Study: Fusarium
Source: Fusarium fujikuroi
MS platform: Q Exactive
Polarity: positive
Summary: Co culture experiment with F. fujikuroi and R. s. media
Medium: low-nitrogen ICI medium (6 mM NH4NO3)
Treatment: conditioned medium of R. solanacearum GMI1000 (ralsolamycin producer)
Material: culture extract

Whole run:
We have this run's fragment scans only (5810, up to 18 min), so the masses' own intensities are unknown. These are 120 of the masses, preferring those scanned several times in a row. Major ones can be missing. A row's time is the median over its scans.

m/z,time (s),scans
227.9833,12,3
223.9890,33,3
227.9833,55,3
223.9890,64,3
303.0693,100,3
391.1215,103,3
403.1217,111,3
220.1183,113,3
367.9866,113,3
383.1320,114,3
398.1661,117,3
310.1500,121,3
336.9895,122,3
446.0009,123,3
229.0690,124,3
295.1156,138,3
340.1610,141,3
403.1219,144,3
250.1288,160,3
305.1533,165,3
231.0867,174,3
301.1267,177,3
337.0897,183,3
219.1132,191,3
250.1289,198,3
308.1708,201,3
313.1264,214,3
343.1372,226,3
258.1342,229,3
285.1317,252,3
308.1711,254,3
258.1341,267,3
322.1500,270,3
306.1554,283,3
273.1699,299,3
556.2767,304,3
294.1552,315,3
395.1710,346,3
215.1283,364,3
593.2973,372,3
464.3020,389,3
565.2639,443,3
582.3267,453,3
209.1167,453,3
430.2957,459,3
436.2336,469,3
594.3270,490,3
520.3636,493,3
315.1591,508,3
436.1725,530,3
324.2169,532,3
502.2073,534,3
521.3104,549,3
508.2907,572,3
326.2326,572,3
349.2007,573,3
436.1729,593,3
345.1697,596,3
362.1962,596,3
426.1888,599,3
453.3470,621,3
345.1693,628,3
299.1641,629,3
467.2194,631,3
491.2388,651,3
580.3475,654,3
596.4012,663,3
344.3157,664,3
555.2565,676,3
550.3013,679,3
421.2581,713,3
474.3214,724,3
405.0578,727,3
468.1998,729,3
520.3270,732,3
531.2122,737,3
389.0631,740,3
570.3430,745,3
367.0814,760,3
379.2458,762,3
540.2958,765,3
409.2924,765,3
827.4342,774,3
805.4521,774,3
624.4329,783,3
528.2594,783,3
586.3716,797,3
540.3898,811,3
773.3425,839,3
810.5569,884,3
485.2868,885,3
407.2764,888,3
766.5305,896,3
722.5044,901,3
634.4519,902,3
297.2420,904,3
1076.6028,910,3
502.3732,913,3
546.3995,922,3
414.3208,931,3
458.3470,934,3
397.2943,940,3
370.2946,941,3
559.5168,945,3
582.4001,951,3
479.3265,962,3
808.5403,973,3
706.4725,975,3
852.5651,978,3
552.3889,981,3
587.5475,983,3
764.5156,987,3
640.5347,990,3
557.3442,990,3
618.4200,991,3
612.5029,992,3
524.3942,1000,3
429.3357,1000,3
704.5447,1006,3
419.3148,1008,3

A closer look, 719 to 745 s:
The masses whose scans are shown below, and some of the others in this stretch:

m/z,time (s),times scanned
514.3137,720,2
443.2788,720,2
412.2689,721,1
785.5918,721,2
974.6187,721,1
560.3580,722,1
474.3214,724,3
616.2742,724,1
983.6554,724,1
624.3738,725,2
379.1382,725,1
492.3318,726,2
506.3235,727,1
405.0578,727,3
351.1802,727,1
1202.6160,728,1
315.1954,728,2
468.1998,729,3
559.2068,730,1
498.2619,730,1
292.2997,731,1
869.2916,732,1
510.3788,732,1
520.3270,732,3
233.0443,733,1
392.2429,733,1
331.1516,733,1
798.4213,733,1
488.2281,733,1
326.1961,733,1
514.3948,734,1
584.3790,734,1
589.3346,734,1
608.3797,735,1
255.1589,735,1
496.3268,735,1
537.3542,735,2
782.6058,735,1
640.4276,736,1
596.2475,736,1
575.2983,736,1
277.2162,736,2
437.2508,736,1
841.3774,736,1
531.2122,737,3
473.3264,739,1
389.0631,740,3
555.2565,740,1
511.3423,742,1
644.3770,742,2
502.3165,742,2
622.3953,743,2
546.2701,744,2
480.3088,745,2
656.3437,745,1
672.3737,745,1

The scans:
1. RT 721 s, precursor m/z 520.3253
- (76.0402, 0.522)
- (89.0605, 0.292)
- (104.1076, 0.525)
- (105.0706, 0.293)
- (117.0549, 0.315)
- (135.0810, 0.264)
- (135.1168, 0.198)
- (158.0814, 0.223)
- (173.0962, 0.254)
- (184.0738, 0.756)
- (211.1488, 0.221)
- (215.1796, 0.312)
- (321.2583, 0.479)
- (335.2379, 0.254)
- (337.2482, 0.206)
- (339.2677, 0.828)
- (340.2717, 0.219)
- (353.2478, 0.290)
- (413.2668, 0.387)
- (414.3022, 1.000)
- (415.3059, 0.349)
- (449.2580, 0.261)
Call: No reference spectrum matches. Formula: undetermined. Low-mass fragments fit 135.1168 C10H15+, 117.0549 C5H9O3+, 105.0706 C8H9+, 104.1076 C5H14NO+, 89.0605 C4H9O2+, 76.0402 C2H6NO2+. Possible markers: 104.1076 (choline), 89.0605 (polyethylene glycol unit).

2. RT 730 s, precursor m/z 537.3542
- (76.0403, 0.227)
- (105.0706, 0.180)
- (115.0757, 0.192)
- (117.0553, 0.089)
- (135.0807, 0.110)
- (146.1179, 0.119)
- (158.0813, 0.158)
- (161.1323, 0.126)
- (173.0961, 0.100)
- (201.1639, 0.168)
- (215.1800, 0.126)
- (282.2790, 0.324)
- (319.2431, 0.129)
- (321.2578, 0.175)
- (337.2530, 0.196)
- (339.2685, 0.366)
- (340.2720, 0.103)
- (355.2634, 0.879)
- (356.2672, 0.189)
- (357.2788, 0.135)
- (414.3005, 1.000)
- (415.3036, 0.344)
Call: Tentatively CC(CCC(=O)NCC(=O)O)C1CCC2C3C(O)CC4CC(NC(CO)C(=O)O)CCC4(C)C3CCC12C or a related isomer (C29H48N2O7, [M+H]+). This scan alone may not settle the call. (p = 0.60).
Peak assignments: 76.0403 = C2H6NO2+; 105.0706 = C8H9+; 115.0757 = C6H11O2+; 117.0553 = C5H9O3+; 146.1179 = C7H16NO2+; 158.0813 = C7H12NO3+; 161.1323 = C12H17+; 173.0961 = C12H13O+; 201.1639 = C15H21+; 215.1800 = C16H23+; 282.2790 = C18H36NO+; 339.2685 = C24H35O+; 355.2634 = C24H35O2+; 357.2788 = C24H37O2+; 414.3005 = C26H40NO3+

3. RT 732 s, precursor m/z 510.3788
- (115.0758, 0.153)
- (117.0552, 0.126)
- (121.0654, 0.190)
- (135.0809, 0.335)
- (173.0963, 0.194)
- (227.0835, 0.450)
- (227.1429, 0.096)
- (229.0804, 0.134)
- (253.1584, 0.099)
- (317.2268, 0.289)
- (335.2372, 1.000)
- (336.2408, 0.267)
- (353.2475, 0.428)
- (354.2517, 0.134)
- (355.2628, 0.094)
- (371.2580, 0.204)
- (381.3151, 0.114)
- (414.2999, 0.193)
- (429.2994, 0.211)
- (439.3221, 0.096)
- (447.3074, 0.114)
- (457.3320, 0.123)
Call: C29H52NO6+; most likely C29H48O6 as [M+NH4]+. No structure assigned.

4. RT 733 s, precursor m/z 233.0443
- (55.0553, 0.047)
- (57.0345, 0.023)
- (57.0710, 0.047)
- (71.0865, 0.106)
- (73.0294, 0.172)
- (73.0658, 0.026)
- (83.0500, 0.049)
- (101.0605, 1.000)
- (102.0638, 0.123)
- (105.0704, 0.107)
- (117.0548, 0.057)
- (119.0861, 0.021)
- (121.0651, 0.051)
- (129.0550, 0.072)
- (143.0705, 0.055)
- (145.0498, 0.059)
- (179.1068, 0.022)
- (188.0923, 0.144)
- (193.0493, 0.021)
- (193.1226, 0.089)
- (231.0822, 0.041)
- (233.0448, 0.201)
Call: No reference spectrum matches. Formula candidates: C12H9O5+ 0.80. The first would be C12H8O5 as [M+H]+. Low-mass fragments fit 105.0704 C8H9+, 73.0294 C3H5O2+.

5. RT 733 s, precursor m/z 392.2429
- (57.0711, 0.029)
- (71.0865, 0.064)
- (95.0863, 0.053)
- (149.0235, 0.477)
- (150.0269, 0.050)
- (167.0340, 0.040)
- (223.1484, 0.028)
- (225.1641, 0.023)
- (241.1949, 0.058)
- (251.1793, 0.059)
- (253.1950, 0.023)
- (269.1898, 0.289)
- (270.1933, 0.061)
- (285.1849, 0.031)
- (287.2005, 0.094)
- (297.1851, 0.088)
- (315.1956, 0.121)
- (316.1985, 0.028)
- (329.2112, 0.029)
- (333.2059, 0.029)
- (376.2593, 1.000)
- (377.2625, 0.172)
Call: C22H34NO5+; most likely C22H30O5 as [M+NH4]+. No structure assigned. Some main peaks are unassigned, so the spectrum may be mixed.

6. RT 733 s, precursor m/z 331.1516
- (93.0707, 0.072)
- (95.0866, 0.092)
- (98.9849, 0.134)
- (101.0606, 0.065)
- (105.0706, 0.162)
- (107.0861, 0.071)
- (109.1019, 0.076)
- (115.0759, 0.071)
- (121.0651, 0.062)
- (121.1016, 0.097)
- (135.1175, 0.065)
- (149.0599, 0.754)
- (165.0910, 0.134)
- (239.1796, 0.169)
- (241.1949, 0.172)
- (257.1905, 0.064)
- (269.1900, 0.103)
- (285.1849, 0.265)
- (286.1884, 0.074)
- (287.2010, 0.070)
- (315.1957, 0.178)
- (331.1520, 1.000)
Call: C17H24NaO5+; most likely C17H24O5 as [M+Na]+. No structure assigned. (p = 0.88).
Peak assignments: 93.0707 = C7H9+; 95.0866 = C7H11+; 101.0606 = C5H9O2+; 105.0706 = C8H9+; 107.0861 = C8H11+; 109.1019 = C8H13+; 115.0759 = C6H11O2+; 121.1016 = C9H13+; 135.1175 = C10H15+; 149.0599 = C9H9O2+; 165.0910 = C10H13O2+; 331.1520 = C17H24NaO5+ precursor

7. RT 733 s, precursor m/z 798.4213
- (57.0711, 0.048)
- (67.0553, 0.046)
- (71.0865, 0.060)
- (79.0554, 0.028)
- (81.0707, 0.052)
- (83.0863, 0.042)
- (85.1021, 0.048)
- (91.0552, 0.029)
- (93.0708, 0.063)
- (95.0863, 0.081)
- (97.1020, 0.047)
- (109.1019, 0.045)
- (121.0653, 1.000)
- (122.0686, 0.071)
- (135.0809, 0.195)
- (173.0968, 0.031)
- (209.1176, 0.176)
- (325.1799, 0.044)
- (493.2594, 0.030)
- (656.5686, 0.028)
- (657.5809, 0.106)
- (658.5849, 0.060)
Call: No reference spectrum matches. Formula: undetermined. Low-mass fragments fit 95.0863 C7H11+, 93.0708 C7H9+, 81.0707 C6H9+, 71.0865 C5H11+.

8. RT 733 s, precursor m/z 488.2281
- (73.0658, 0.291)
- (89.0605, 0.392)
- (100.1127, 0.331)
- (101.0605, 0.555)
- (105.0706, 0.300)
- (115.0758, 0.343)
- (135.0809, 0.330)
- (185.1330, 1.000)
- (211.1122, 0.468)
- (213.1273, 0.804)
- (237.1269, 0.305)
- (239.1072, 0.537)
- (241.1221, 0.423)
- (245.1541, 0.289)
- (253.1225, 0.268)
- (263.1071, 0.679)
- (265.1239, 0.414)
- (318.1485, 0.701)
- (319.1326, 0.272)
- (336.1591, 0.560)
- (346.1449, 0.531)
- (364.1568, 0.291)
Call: C26H34NO8+; most likely C26H33NO8 as [M+H]+. No structure assigned. (p = 0.90).
Peak assignments: 73.0658 = C4H9O+; 89.0605 = C4H9O2+; 100.1127 = C6H14N+; 101.0605 = C5H9O2+; 105.0706 = C8H9+; 115.0758 = C6H11O2+; 185.1330 = C14H17+; 211.1122 = C15H15O+; 213.1273 = C15H17O+; 237.1269 = C17H17O+; 239.1072 = C16H15O2+; 241.1221 = C16H17O2+; 245.1541 = C16H21O2+; 253.1225 = C17H17O2+; 263.1071 = C18H15O2+; 265.1239 = C18H17O2+; 318.1485 = C18H22O5+•; 336.1591 = C21H22NO3+

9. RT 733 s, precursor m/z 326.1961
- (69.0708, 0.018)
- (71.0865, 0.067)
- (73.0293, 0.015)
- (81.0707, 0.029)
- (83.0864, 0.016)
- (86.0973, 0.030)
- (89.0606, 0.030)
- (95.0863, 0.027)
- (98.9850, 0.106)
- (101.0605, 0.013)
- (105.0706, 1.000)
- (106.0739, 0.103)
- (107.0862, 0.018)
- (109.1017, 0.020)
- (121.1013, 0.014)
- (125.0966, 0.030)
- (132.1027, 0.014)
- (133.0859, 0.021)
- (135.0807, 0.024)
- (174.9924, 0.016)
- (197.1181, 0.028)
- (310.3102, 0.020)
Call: Appears at about the same time as scan 6, and together they fit one molecule, C17H24O5, as [M+Na]+ there and [M+NH4]+ here. That would make the ion C17H28NO5+.
Peak assignments: 71.0865 = C5H11+; 105.0706 = C8H9+

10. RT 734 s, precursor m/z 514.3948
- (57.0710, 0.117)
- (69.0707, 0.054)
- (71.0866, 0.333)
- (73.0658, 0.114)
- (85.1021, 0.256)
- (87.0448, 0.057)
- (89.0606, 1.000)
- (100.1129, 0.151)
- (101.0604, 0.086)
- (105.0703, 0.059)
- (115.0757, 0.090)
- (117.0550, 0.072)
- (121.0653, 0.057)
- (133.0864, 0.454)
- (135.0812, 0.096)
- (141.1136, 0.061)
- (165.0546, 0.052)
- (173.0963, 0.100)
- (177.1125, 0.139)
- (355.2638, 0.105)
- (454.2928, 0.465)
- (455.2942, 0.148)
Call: Tentatively CCCCCCCCCOCCOCCOCCOCCOCCOCCOCCOCCO or a related isomer (C25H52O9, [M+NH4]+). (p = 0.50). Class: Organooxygen compounds.
Peak assignments: 57.0710 = C4H9+; 69.0707 = C5H9+; 71.0866 = C5H11+; 73.0658 = C4H9O+; 85.1021 = C6H13+; 87.0448 = C4H7O2+; 89.0606 = C4H9O2+; 101.0604 = C5H9O2+; 105.0703 = C8H9+; 115.0757 = C6H11O2+; 117.0550 = C5H9O3+; 133.0864 = C6H13O3+; 165.0546 = C9H9O3+; 173.0963 = C12H13O+; 177.1125 = C8H17O4+
Structure candidates for C25H52O9 [M+NH4]+, most likely first: CCCCCCCCCOCCOCCOCCOCCOCCOCCOCCOCCO 0.18; not listed 0.82

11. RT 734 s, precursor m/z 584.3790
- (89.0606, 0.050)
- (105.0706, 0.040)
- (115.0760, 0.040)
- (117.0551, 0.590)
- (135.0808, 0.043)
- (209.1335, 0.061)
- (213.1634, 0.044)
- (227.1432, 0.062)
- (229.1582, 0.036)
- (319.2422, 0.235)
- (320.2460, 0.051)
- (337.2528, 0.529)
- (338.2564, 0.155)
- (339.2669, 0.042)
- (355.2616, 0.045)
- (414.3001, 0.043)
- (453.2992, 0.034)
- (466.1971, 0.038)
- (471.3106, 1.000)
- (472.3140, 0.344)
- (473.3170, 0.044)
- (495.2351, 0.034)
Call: C31H54NO9+; most likely C31H50O9 as [M+NH4]+. No structure assigned. (p = 0.94). Class: Steroids and steroid derivatives.
Peak assignments: 105.0706 = C8H9+; 117.0551 = C5H9O3+; 209.1335 = C16H17+; 213.1634 = C16H21+; 227.1432 = C16H19O+; 319.2422 = C24H31+; 471.3106 = C29H43O5+

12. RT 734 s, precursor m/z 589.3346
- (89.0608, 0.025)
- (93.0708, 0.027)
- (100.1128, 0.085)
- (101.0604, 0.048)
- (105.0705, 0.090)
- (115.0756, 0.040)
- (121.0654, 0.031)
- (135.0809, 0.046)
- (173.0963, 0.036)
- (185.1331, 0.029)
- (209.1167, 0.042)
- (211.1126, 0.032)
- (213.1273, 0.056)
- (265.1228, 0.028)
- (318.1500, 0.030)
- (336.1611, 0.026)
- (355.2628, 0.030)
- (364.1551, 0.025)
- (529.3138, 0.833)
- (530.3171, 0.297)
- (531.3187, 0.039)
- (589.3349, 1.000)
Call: Elutes with scan 11, and the two masses fit one molecule, C31H50O9, as [M+NH4]+ there and [M+Na]+ here. That would make the ion C31H50NaO9+.
Peak assignments: 101.0604 = C5H9O2+; 105.0705 = C8H9+; 115.0756 = C6H11O2+; 173.0963 = C12H13O+; 213.1273 = C15H17O+; 529.3138 = C29H46NaO7+; 589.3349 = C31H50NaO9+ precursor

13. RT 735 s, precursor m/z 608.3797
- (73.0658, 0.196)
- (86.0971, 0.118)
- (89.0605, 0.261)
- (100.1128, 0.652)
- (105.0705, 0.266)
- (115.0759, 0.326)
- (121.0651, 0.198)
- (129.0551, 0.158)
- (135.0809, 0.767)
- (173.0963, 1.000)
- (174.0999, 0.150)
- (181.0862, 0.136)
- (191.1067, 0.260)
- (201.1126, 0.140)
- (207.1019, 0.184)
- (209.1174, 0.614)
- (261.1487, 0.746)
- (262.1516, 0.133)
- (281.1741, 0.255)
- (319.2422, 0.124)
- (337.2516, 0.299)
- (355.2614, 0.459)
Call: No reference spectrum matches. Formula: undetermined. Low-mass fragments fit 129.0551 C6H9O3+, 115.0759 C6H11O2+, 105.0705 C8H9+, 100.1128 C6H14N+, 89.0605 C4H9O2+, 86.0971 C5H12N+, 73.0658 C4H9O+. Possible markers: 89.0605 (polyethylene glycol unit).

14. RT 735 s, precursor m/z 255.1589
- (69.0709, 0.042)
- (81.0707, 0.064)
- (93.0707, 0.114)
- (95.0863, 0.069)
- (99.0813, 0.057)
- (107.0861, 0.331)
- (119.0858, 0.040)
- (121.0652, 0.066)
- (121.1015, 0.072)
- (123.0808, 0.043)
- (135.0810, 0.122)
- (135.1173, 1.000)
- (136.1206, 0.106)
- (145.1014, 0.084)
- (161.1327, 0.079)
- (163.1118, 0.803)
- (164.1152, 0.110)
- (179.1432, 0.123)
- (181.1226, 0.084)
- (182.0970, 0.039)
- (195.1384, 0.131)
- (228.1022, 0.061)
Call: C14H23O4+; most likely C14H22O4 as [M+H]+. No structure assigned. (p = 0.88).
Peak assignments: 69.0709 = C5H9+; 81.0707 = C6H9+; 93.0707 = C7H9+; 95.0863 = C7H11+; 99.0813 = C6H11O+; 107.0861 = C8H11+; 121.1015 = C9H13+; 123.0808 = C8H11O+; 135.1173 = C10H15+; 145.1014 = C11H13+; 161.1327 = C12H17+; 163.1118 = C11H15O+; 179.1432 = C12H19O+; 181.1226 = C11H17O2+; 195.1384 = C12H19O2+

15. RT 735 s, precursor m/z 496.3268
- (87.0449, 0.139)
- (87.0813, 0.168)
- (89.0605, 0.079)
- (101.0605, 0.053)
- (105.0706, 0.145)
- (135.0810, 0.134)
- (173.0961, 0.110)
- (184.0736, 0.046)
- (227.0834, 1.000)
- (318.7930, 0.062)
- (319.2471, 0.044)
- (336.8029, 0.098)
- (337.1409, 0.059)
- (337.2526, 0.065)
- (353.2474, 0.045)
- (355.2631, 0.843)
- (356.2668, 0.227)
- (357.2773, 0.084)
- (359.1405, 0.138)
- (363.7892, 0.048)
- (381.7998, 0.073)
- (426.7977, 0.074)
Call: C27H46NO7+; most likely C27H42O7 as [M+NH4]+. No structure assigned. (p = 0.78). Class: Steroids and steroid derivatives. This scan alone may not settle the call.
Peak assignments: 87.0449 = C4H7O2+; 87.0813 = C5H11O+; 101.0605 = C5H9O2+; 105.0706 = C8H9+; 173.0961 = C12H13O+; 337.2526 = C24H33O+; 353.2474 = C24H33O2+; 355.2631 = C24H35O2+
Structure candidates for C27H42O7 [M+NH4]+, most likely first: CC(=O)C(=O)OC1CCC2(C)C(C1)CC(O)C1C2CC(O)C2(C)C(C(C)CCC(=O)O)CCC12 0.12; not listed 0.88

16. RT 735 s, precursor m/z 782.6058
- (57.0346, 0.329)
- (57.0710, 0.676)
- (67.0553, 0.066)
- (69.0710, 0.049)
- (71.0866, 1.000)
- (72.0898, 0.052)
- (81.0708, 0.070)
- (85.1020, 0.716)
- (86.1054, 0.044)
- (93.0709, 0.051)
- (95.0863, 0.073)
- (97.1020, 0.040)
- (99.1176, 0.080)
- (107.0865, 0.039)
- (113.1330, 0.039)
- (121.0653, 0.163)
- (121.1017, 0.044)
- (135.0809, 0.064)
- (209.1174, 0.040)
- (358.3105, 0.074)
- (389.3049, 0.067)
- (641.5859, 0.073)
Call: Ion formula probably C45H85NO7P+. (p = 0.78). Class: Glycerophospholipids.
Peak assignments: 57.0346 = C3H5O+; 57.0710 = C4H9+; 67.0553 = C5H7+; 69.0710 = C5H9+; 71.0866 = C5H11+; 81.0708 = C6H9+; 85.1020 = C6H13+; 93.0709 = C7H9+; 95.0863 = C7H11+; 97.1020 = C7H13+; 99.1176 = C7H15+; 121.1017 = C9H13+; 358.3105 = C24H40NO+; 389.3049 = C25H41O3+; 641.5859 = C43H77O3+

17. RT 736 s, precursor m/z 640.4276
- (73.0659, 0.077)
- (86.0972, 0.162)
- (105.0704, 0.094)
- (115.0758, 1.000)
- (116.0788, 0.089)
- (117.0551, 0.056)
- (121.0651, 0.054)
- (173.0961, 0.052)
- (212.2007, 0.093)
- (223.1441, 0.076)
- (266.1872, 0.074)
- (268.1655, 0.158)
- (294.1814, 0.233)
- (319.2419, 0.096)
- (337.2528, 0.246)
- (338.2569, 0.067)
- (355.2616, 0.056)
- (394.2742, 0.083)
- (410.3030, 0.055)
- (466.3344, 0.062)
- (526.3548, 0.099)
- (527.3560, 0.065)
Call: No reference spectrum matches. Formula: undetermined. Low-mass fragments fit 117.0551 C5H9O3+, 115.0758 C6H11O2+, 105.0704 C8H9+, 86.0972 C5H12N+, 73.0659 C4H9O+. Possible markers: 86.0972 (leucine or isoleucine immonium).

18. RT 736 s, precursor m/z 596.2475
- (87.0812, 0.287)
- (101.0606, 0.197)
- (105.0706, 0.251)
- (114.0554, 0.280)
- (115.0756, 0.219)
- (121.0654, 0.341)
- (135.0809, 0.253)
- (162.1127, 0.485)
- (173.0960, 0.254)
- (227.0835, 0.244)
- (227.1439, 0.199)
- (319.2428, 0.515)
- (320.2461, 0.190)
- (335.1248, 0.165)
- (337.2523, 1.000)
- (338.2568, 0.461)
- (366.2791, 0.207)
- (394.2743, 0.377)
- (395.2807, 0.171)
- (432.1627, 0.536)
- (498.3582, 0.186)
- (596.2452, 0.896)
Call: Ion formula probably C30H39NNaO10+. Another ion of the same compound would help confirm this. (p = 0.69).
Peak assignments: 87.0812 = C5H11O+; 101.0606 = C5H9O2+; 105.0706 = C8H9+; 114.0554 = C5H8NO2+; 115.0756 = C6H11O2+; 162.1127 = C7H16NO3+; 173.0960 = C12H13O+; 227.1439 = C16H19O+; 319.2428 = C24H31+; 335.1248 = C19H20NaO4+; 432.1627 = C20H27NNaO8+; 596.2452 = C30H39NNaO10+ precursor

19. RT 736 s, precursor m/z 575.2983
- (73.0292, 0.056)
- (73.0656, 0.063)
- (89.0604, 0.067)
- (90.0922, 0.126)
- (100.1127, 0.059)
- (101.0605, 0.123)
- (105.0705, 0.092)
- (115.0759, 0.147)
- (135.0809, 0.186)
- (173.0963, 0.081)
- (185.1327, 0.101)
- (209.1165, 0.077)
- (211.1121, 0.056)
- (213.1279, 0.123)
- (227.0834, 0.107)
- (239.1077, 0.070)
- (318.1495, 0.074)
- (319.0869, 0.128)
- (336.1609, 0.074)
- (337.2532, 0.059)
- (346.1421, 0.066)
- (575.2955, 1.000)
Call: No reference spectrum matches. Formula: undetermined. Low-mass fragments fit 115.0759 C6H11O2+, 105.0705 C8H9+, 101.0605 C5H9O2+, 100.1127 C6H14N+, 90.0922 C4H12NO+, 89.0604 C4H9O2+, 73.0656 C4H9O+, 73.0292 C3H5O2+. Possible markers: 89.0604 (polyethylene glycol unit).

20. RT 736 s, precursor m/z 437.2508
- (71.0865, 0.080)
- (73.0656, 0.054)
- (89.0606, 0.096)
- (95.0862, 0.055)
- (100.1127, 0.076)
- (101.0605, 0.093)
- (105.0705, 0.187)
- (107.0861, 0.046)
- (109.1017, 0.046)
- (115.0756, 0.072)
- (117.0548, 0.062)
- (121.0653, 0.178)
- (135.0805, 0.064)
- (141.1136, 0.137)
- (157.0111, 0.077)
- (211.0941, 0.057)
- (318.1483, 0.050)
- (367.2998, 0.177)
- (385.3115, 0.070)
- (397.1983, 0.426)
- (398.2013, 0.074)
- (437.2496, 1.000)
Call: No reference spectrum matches. Formula: undetermined. Low-mass fragments fit 141.1136 C6H13N4+, 117.0548 C5H9O3+, 109.1017 C8H13+, 107.0861 C8H11+, 105.0705 C8H9+, 101.0605 C5H9O2+, 100.1127 C6H14N+, 95.0862 C7H11+, 89.0606 C4H9O2+, 73.0656 C4H9O+, 71.0865 C5H11+. Possible markers: 89.0606 (polyethylene glycol unit).

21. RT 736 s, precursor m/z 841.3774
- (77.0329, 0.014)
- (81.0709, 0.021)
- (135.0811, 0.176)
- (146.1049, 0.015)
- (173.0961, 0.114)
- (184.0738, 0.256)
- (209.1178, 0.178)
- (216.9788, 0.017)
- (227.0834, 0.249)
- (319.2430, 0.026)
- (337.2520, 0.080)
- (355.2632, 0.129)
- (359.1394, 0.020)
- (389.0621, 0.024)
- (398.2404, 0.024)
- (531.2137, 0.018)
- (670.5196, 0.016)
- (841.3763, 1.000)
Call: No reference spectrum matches. Formula: undetermined. Low-mass fragments fit 81.0709 C6H9+.

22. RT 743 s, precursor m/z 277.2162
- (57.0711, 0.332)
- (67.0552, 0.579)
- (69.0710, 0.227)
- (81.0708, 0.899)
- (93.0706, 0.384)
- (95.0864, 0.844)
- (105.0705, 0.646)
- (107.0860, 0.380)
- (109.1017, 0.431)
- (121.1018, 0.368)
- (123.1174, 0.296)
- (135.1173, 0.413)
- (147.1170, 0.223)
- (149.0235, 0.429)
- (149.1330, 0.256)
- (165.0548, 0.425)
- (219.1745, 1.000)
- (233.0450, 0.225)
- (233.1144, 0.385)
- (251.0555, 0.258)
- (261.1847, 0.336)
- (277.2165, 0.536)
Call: Composition C18H29O2+; not identified further. (p = 1.00).
Peak assignments: 57.0711 = C4H9+; 67.0552 = C5H7+; 69.0710 = C5H9+; 81.0708 = C6H9+; 93.0706 = C7H9+; 95.0864 = C7H11+; 105.0705 = C8H9+; 107.0860 = C8H11+; 109.1017 = C8H13+; 121.1018 = C9H13+; 123.1174 = C9H15+; 135.1173 = C10H15+; 147.1170 = C11H15+; 149.1330 = C11H17+; 219.1745 = C15H23O+; 261.1847 = C17H25O2+; 277.2165 = C18H29O2+ precursor

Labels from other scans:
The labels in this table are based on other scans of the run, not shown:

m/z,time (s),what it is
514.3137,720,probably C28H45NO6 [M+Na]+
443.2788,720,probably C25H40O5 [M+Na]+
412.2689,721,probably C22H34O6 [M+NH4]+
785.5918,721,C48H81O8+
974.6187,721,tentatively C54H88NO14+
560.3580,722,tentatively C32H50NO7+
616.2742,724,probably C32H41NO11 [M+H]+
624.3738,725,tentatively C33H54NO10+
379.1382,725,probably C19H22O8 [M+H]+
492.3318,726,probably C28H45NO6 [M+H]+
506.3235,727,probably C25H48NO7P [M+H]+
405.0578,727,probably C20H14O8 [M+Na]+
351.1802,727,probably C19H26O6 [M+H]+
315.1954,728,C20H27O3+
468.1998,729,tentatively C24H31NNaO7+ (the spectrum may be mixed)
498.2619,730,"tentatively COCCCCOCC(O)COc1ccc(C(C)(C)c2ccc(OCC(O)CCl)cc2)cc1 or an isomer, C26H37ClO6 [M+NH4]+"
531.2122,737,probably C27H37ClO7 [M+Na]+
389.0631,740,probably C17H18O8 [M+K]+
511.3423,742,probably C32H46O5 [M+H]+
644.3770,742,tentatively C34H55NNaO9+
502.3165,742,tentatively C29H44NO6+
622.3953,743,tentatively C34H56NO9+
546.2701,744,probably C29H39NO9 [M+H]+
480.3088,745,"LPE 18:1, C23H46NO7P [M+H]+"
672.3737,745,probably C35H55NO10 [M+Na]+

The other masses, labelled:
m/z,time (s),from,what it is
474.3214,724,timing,probably [M+H-H2O]+ of the molecule that gives 492.3318 (C28H45NO6)
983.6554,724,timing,probably [2M+H]+ of the molecule that gives 492.3318 (C28H45NO6)
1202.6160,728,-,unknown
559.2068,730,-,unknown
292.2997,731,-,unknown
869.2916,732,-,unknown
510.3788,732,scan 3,probably C29H48O6 [M+NH4]+
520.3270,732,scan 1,unknown
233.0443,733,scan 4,unknown
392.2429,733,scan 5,probably C22H30O5 [M+NH4]+ (the spectrum may be mixed)
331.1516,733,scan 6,probably C17H24O5 [M+Na]+
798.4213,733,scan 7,unknown
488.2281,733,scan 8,probably C26H33NO8 [M+H]+
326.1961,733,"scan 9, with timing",probably [M+NH4]+ of the molecule that gives 331.1516 (C17H24O5)
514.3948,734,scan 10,"tentatively CCCCCCCCCOCCOCCOCCOCCOCCOCCOCCOCCO or an isomer, C25H52O9 [M+NH4]+, usually a lab contaminant"
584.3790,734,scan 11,probably C31H50O9 [M+NH4]+
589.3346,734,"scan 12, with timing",probably [M+Na]+ of the molecule that gives 584.3790 (C31H50O9)
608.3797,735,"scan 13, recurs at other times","unknown (perhaps background, or a peak's tail)"
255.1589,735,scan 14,probably C14H22O4 [M+H]+
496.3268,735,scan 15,probably C27H42O7 [M+NH4]+
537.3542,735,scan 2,"tentatively CC(CCC(=O)NCC(=O)O)C1CCC2C3C(O)CC4CC(NC(CO)C(=O)O)CCC4(C)C3CCC12C or an isomer, C29H48N2O7 [M+H]+"
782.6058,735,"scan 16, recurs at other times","tentatively C45H85NO7P+ (perhaps background, or a peak's tail)"
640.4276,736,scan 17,unknown
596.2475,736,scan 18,tentatively C30H39NNaO10+
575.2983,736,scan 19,unknown
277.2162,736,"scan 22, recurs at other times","C18H29O2+ (perhaps background, or a peak's tail)"
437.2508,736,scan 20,unknown
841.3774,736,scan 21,unknown
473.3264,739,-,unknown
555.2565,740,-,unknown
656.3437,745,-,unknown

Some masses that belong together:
- At 726 s, 3 masses probably come from one molecule, C28H45NO6: 492.3318 [M+H]+, 474.3214 [M+H-H2O]+ and 983.6554 [2M+H]+.
- At 733 s, 2 masses probably come from one molecule, C17H24O5: 331.1516 [M+Na]+ and 326.1961 [M+NH4]+.
- At 734 s, 2 masses probably come from one molecule, C31H50O9: 584.3790 [M+NH4]+ and 589.3346 [M+Na]+.